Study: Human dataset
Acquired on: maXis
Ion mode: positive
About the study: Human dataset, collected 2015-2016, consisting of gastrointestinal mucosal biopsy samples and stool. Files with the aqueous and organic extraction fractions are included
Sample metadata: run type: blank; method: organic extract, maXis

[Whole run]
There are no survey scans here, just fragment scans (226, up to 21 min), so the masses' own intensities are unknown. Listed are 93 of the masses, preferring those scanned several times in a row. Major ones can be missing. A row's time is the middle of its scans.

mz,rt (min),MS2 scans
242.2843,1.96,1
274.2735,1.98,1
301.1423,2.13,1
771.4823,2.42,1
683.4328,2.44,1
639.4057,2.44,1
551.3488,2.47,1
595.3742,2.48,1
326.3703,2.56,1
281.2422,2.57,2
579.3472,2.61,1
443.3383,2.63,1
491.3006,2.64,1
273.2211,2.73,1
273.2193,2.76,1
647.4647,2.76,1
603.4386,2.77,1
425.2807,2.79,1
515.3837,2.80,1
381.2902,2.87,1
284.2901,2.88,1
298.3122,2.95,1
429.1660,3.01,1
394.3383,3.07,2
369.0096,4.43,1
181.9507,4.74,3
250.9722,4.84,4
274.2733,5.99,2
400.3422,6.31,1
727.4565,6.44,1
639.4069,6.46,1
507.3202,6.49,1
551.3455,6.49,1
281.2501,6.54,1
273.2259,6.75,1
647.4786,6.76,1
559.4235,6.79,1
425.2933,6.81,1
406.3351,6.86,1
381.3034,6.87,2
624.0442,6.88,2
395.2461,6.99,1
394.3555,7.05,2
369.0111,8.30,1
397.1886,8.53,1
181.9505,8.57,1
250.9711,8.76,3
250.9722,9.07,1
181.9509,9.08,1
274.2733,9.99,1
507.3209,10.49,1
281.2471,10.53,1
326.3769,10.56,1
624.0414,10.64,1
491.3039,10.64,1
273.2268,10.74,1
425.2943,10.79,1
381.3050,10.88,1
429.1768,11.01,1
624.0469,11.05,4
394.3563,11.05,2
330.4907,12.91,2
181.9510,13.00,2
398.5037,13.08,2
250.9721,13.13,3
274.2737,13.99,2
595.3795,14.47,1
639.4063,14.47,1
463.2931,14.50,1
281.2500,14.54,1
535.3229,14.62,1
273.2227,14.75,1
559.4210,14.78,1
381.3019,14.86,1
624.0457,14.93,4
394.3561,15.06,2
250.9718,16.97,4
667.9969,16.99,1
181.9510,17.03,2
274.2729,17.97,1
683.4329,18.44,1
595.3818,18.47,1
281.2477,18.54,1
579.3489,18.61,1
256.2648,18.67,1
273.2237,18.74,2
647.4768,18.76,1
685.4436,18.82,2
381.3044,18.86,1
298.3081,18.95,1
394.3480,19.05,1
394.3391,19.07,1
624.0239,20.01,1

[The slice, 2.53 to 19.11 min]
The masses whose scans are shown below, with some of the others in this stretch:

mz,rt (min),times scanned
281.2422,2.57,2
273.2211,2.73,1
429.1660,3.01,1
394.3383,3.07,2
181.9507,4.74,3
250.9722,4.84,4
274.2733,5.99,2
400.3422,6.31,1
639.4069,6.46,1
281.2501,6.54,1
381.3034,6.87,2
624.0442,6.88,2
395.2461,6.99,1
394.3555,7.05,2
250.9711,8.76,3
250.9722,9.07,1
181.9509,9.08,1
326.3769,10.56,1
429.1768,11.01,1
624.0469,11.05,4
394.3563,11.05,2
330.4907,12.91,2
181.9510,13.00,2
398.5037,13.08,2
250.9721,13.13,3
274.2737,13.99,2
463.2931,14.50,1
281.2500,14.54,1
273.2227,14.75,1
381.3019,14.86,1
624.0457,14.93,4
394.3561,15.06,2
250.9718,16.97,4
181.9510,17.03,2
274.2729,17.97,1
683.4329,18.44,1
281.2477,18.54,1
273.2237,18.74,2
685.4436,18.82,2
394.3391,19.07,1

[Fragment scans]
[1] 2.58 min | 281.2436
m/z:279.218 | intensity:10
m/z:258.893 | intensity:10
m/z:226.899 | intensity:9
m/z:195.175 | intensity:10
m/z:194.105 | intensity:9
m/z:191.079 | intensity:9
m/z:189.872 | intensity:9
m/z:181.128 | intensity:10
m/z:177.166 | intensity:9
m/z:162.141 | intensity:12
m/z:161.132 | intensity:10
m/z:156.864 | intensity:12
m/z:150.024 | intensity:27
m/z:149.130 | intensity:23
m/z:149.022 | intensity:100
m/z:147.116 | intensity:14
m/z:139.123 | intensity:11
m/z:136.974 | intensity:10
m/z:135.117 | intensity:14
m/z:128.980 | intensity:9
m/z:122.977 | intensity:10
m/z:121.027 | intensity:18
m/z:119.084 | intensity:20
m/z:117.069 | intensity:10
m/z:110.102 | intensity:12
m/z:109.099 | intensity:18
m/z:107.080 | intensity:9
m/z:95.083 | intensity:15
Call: Fragments with one fitting formula: 107.080 C3H11N2O2+. Formula: undetermined. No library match.

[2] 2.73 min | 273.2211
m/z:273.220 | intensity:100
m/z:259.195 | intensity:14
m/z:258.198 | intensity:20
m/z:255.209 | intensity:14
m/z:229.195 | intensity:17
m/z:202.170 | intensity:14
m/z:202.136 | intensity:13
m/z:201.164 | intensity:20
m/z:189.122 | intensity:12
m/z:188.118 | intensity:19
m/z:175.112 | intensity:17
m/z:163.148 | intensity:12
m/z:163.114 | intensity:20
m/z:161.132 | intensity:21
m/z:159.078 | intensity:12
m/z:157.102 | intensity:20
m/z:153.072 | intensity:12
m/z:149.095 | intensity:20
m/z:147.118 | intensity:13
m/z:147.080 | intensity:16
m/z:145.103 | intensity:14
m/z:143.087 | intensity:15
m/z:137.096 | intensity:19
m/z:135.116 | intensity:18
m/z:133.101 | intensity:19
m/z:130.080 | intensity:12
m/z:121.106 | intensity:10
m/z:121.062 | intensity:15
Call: Best ion formula, uncertain: C19H29O+. Estimated probability 0.70.
Possible structures (probability):
- CC12CCC3C(CCC4CCCCC43C)C1=CC(=O)C2 as [M+H]+ (in silico), p=0.04
- C=C1CCCC2(C)CCC34C(C)C(=O)CC3(C)CCC124 as [M+H]+, p=0.04
- C=CC1(C)CCC2C(=CCC3C(C)C(=O)CCC23C)C1 as [M+H]+, p=0.03
- Dihydrotestosterone, CC12CCC3C(CCC4CC(=O)CCC43C)C1CCC2O as [M+H-H2O]+, p=0.03
- not listed, p=0.86
Fragment ions:
- 133.101: C10H13+ loss of C9H16O
- 135.116: C10H15+ loss of C9H14O
- 137.096: C9H13O+ loss of C10H16
- 147.080: C10H11O+ loss of C9H18
- 147.118: C11H15+ loss of C8H14O
- 149.095: C10H13O+ loss of C9H16
- 161.132: C12H17+ loss of C7H12O
- 163.148: C12H19+ loss of C7H10O
- 175.112: C12H15O+ loss of C7H14
- 201.164: C15H21+ loss of C4H8O
- 229.195: C17H25+ loss of C2H4O
- 255.209: C19H27+ loss of H2O
- 273.220: C19H29O+ (precursor)

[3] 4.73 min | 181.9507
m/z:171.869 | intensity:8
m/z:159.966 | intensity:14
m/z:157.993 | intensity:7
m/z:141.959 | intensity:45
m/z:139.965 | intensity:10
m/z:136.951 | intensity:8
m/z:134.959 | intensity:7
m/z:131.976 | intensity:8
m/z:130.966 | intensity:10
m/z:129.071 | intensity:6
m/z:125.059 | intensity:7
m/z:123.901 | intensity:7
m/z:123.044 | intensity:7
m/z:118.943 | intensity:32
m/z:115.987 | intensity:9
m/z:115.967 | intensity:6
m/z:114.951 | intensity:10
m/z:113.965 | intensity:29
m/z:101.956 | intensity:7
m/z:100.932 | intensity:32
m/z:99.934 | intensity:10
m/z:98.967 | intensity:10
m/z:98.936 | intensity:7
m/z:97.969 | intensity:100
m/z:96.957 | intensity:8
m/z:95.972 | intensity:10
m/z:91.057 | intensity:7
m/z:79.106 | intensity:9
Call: Likely inorganic or metal-containing ion. Estimated probability 0.80.

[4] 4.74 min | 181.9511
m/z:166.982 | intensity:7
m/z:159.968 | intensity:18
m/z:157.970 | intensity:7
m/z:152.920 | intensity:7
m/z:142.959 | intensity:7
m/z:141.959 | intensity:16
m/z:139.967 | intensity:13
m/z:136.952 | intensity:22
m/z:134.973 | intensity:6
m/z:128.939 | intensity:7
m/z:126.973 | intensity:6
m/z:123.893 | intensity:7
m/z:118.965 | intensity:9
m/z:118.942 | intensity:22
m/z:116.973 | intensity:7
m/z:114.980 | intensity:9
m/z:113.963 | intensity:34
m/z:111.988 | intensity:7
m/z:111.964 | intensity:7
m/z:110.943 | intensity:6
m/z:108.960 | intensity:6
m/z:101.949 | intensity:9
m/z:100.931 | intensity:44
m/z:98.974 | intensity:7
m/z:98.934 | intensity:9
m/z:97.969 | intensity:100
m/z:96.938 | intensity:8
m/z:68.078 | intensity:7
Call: Likely inorganic or metal-containing ion. Estimated probability 0.80.

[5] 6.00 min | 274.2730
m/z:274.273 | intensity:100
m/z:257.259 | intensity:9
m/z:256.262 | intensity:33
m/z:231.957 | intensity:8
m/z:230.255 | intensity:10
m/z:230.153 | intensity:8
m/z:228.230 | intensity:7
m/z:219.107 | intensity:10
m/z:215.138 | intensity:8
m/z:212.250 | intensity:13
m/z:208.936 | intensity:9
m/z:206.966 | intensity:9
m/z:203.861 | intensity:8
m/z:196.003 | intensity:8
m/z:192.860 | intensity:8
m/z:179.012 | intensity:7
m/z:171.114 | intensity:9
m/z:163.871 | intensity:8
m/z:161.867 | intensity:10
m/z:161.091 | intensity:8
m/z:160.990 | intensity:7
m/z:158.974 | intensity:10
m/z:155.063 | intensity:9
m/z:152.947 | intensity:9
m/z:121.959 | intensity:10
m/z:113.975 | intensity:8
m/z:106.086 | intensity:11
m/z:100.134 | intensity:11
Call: Best ion formula, uncertain: C16H36NO2+.

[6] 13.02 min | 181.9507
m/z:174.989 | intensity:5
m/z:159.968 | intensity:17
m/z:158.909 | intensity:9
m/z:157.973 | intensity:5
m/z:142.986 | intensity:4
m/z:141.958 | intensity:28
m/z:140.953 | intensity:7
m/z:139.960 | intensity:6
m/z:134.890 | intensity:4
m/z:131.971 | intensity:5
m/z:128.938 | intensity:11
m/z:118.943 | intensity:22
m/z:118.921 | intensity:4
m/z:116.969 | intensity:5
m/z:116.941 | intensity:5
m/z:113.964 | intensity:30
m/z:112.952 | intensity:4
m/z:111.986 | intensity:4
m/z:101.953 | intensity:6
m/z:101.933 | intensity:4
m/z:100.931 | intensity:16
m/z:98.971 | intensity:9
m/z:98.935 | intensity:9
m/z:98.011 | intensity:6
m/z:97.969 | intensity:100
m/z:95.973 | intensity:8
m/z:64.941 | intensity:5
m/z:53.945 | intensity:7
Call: Likely inorganic or metal-containing ion. Estimated probability 0.80.

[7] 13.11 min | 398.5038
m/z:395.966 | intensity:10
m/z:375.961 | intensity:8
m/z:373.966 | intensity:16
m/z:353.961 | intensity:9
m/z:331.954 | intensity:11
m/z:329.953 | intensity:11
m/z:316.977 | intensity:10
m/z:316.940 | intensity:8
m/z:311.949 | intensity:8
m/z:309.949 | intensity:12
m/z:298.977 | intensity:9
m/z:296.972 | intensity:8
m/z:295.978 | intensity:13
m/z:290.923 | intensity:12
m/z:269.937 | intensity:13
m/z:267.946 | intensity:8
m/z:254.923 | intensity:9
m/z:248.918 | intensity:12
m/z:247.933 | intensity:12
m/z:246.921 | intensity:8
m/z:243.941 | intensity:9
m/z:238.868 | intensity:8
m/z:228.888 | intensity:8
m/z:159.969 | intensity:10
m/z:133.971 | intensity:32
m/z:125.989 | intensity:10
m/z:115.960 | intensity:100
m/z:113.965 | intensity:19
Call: Likely inorganic or metal-containing ion. This scan alone may not settle the call. Estimated probability 0.77.

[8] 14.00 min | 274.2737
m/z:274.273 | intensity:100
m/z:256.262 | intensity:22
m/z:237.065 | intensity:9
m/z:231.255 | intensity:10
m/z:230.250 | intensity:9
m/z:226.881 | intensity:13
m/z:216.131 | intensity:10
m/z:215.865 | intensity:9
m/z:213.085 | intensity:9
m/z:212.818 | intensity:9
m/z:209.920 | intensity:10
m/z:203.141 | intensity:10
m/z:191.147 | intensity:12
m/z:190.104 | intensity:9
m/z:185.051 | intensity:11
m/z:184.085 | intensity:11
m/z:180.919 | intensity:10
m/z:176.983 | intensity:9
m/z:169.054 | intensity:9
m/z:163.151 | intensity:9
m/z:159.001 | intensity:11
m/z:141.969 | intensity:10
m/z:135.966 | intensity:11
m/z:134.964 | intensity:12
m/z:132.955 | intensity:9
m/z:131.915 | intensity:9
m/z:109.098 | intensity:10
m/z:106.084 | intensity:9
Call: Ion formula C16H36NO2+; adduct and structure open.

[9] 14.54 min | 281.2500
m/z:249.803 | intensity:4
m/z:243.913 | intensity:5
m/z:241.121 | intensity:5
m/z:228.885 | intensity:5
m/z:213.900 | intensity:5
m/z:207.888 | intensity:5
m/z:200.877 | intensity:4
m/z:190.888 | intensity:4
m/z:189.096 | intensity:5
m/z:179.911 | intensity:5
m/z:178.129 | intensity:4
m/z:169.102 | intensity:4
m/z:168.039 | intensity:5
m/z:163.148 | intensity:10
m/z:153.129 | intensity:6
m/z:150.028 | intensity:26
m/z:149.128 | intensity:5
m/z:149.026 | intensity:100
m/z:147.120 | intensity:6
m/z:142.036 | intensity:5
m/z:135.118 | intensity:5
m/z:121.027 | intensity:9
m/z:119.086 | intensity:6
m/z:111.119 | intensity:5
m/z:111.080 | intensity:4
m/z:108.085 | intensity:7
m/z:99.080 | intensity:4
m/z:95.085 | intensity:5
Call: Formula: undetermined. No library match.

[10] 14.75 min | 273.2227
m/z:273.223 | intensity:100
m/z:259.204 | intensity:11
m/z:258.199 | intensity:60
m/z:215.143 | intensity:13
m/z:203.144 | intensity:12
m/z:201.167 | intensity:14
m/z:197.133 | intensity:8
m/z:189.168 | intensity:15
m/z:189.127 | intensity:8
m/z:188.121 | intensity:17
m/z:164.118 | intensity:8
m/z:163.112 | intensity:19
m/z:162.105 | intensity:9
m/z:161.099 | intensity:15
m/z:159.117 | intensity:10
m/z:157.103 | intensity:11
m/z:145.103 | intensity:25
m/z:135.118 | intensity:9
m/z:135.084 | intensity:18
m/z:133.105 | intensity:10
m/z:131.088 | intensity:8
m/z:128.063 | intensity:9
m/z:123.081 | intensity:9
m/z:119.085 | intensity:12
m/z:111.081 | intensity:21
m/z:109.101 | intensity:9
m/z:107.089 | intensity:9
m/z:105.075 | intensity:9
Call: Best ion formula, uncertain: C19H29O+.

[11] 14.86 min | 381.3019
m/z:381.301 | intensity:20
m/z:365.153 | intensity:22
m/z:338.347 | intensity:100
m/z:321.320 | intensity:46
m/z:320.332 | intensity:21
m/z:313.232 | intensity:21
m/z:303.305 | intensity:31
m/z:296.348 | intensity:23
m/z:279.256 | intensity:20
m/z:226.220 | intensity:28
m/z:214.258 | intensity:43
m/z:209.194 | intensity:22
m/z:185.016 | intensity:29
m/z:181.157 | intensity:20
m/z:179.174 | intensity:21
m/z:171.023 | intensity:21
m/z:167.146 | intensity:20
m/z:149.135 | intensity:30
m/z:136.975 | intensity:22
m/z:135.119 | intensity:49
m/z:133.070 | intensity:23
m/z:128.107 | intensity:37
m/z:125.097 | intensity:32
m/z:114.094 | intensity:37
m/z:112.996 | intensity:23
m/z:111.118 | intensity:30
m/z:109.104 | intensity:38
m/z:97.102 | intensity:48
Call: Fragments with one fitting formula: 125.097 C8H13O+, 97.102 C7H13+. Formula: undetermined. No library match.

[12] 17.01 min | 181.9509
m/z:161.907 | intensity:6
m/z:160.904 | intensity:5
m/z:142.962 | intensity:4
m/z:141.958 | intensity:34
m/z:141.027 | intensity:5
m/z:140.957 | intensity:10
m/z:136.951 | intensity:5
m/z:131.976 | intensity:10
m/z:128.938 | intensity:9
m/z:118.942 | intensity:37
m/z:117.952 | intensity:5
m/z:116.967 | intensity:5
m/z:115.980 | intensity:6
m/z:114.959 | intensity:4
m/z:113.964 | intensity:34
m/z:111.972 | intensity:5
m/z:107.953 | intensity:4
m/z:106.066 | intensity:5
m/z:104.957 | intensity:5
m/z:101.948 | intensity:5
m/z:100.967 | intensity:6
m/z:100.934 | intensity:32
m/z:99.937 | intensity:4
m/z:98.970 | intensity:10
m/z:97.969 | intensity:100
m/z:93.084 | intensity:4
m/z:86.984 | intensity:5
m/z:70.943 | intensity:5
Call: Likely inorganic or metal-containing ion. Estimated probability 0.80.

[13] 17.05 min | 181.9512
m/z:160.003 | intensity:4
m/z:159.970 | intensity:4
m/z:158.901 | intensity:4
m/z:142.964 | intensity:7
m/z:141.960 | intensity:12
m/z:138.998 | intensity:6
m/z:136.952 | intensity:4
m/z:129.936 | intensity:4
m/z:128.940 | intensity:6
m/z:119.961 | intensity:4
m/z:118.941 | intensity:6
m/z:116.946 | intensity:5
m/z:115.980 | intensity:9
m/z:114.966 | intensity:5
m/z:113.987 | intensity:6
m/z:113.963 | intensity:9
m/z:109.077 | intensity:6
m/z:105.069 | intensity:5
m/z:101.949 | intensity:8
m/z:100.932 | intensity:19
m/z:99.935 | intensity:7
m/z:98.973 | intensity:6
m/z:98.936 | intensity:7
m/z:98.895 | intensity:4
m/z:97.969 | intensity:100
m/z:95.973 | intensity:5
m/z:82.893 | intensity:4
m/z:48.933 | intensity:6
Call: Likely inorganic or metal-containing ion. Estimated probability 0.80.

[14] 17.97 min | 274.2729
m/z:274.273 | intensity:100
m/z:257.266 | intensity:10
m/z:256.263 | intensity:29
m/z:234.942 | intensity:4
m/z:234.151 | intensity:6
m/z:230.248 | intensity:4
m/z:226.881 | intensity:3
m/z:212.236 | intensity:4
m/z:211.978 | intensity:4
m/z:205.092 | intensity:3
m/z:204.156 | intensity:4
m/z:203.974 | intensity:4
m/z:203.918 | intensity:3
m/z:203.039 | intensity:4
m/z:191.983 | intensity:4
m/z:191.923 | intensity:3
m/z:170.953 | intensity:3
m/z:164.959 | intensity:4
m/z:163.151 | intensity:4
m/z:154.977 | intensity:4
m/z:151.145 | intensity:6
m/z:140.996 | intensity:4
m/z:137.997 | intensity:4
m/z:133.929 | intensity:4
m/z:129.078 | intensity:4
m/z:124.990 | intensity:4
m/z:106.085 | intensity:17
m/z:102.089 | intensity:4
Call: Ion formula C16H36NO2+; adduct and structure open.

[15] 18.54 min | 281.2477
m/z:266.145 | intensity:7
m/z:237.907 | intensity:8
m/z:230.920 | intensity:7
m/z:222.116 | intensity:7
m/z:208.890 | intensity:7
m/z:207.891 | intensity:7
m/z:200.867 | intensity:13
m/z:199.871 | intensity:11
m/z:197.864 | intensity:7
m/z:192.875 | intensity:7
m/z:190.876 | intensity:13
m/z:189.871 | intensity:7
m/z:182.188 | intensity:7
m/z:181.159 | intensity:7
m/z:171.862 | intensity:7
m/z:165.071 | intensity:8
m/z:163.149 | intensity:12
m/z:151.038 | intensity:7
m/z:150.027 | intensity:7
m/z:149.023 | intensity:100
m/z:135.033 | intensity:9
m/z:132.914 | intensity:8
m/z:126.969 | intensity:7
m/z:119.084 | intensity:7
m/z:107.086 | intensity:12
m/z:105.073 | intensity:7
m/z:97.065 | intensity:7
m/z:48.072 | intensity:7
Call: Best ion formula, uncertain: C18H33O2+. Much of the strong signal is not assigned to this ion.

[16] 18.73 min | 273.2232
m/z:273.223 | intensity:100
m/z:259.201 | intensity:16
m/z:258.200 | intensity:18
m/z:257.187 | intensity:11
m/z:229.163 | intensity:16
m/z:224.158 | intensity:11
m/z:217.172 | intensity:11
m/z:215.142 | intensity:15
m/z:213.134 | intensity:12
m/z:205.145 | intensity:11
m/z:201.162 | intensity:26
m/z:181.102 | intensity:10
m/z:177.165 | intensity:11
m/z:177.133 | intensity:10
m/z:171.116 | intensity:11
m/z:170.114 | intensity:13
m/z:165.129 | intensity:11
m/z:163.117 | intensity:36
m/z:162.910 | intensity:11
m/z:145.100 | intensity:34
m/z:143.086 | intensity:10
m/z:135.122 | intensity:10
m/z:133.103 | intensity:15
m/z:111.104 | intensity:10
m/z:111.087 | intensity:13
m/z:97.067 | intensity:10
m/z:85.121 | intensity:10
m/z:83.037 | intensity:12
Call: Ion formula C19H29O+; adduct and structure open. This scan alone may not settle the call.

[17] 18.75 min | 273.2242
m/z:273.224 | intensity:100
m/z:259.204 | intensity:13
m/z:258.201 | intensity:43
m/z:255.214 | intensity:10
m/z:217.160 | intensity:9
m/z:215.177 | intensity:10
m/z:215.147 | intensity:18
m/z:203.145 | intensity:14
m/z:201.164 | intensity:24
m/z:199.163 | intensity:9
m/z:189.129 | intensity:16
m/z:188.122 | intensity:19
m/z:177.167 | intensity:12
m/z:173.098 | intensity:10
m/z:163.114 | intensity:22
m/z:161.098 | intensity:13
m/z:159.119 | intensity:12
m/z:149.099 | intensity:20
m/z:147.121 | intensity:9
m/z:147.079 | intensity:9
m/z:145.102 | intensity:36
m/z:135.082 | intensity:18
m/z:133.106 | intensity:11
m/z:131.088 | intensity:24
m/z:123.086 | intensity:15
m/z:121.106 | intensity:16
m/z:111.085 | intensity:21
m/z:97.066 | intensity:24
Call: Mass differences fit H2O to 255.214, C4H8 to 217.160. Fragments with one fitting formula: 97.066 C6H9O+. Formula: undetermined. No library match.

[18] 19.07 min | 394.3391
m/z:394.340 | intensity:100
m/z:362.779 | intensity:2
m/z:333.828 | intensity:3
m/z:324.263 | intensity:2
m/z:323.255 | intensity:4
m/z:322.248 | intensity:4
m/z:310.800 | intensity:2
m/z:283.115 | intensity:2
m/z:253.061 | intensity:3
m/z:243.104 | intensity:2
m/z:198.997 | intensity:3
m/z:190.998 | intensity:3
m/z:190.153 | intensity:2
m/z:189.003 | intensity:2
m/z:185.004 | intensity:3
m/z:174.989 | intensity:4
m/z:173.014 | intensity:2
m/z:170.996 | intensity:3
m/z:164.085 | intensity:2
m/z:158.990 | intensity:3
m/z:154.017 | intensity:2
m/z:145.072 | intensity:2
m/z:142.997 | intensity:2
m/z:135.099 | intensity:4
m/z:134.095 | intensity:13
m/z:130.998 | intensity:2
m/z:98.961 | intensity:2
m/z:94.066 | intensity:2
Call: Fragments with one fitting formula: 142.997 C5H3O5+, 94.066 C6H8N+. Formula: undetermined. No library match.

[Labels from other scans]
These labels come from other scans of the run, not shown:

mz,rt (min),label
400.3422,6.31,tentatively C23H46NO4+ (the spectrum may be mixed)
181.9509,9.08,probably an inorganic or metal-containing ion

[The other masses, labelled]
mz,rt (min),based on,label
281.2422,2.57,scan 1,not assigned
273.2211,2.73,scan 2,tentatively C19H29O+
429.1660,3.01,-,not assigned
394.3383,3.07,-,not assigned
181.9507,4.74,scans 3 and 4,probably an inorganic or metal-containing ion
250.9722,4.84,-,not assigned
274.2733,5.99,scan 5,tentatively C16H36NO2+
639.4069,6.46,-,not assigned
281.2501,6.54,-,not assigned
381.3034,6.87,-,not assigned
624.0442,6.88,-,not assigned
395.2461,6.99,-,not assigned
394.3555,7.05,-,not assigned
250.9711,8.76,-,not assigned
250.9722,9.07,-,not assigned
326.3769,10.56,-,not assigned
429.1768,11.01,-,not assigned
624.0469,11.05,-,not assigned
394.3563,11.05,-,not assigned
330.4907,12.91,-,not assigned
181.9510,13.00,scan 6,probably an inorganic or metal-containing ion
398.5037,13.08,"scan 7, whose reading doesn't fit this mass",not assigned
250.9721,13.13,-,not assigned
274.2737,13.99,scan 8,probably C16H36NO2+
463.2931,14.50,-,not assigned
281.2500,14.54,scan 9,not assigned
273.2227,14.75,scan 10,tentatively C19H29O+
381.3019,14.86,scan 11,not assigned
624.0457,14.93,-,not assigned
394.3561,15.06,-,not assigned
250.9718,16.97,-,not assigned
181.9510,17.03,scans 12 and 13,probably an inorganic or metal-containing ion
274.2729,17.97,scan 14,probably C16H36NO2+
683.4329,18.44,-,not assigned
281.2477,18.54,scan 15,tentatively C18H33O2+ (the spectrum may be mixed)
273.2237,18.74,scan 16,probably C19H29O+
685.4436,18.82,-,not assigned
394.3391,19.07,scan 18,not assigned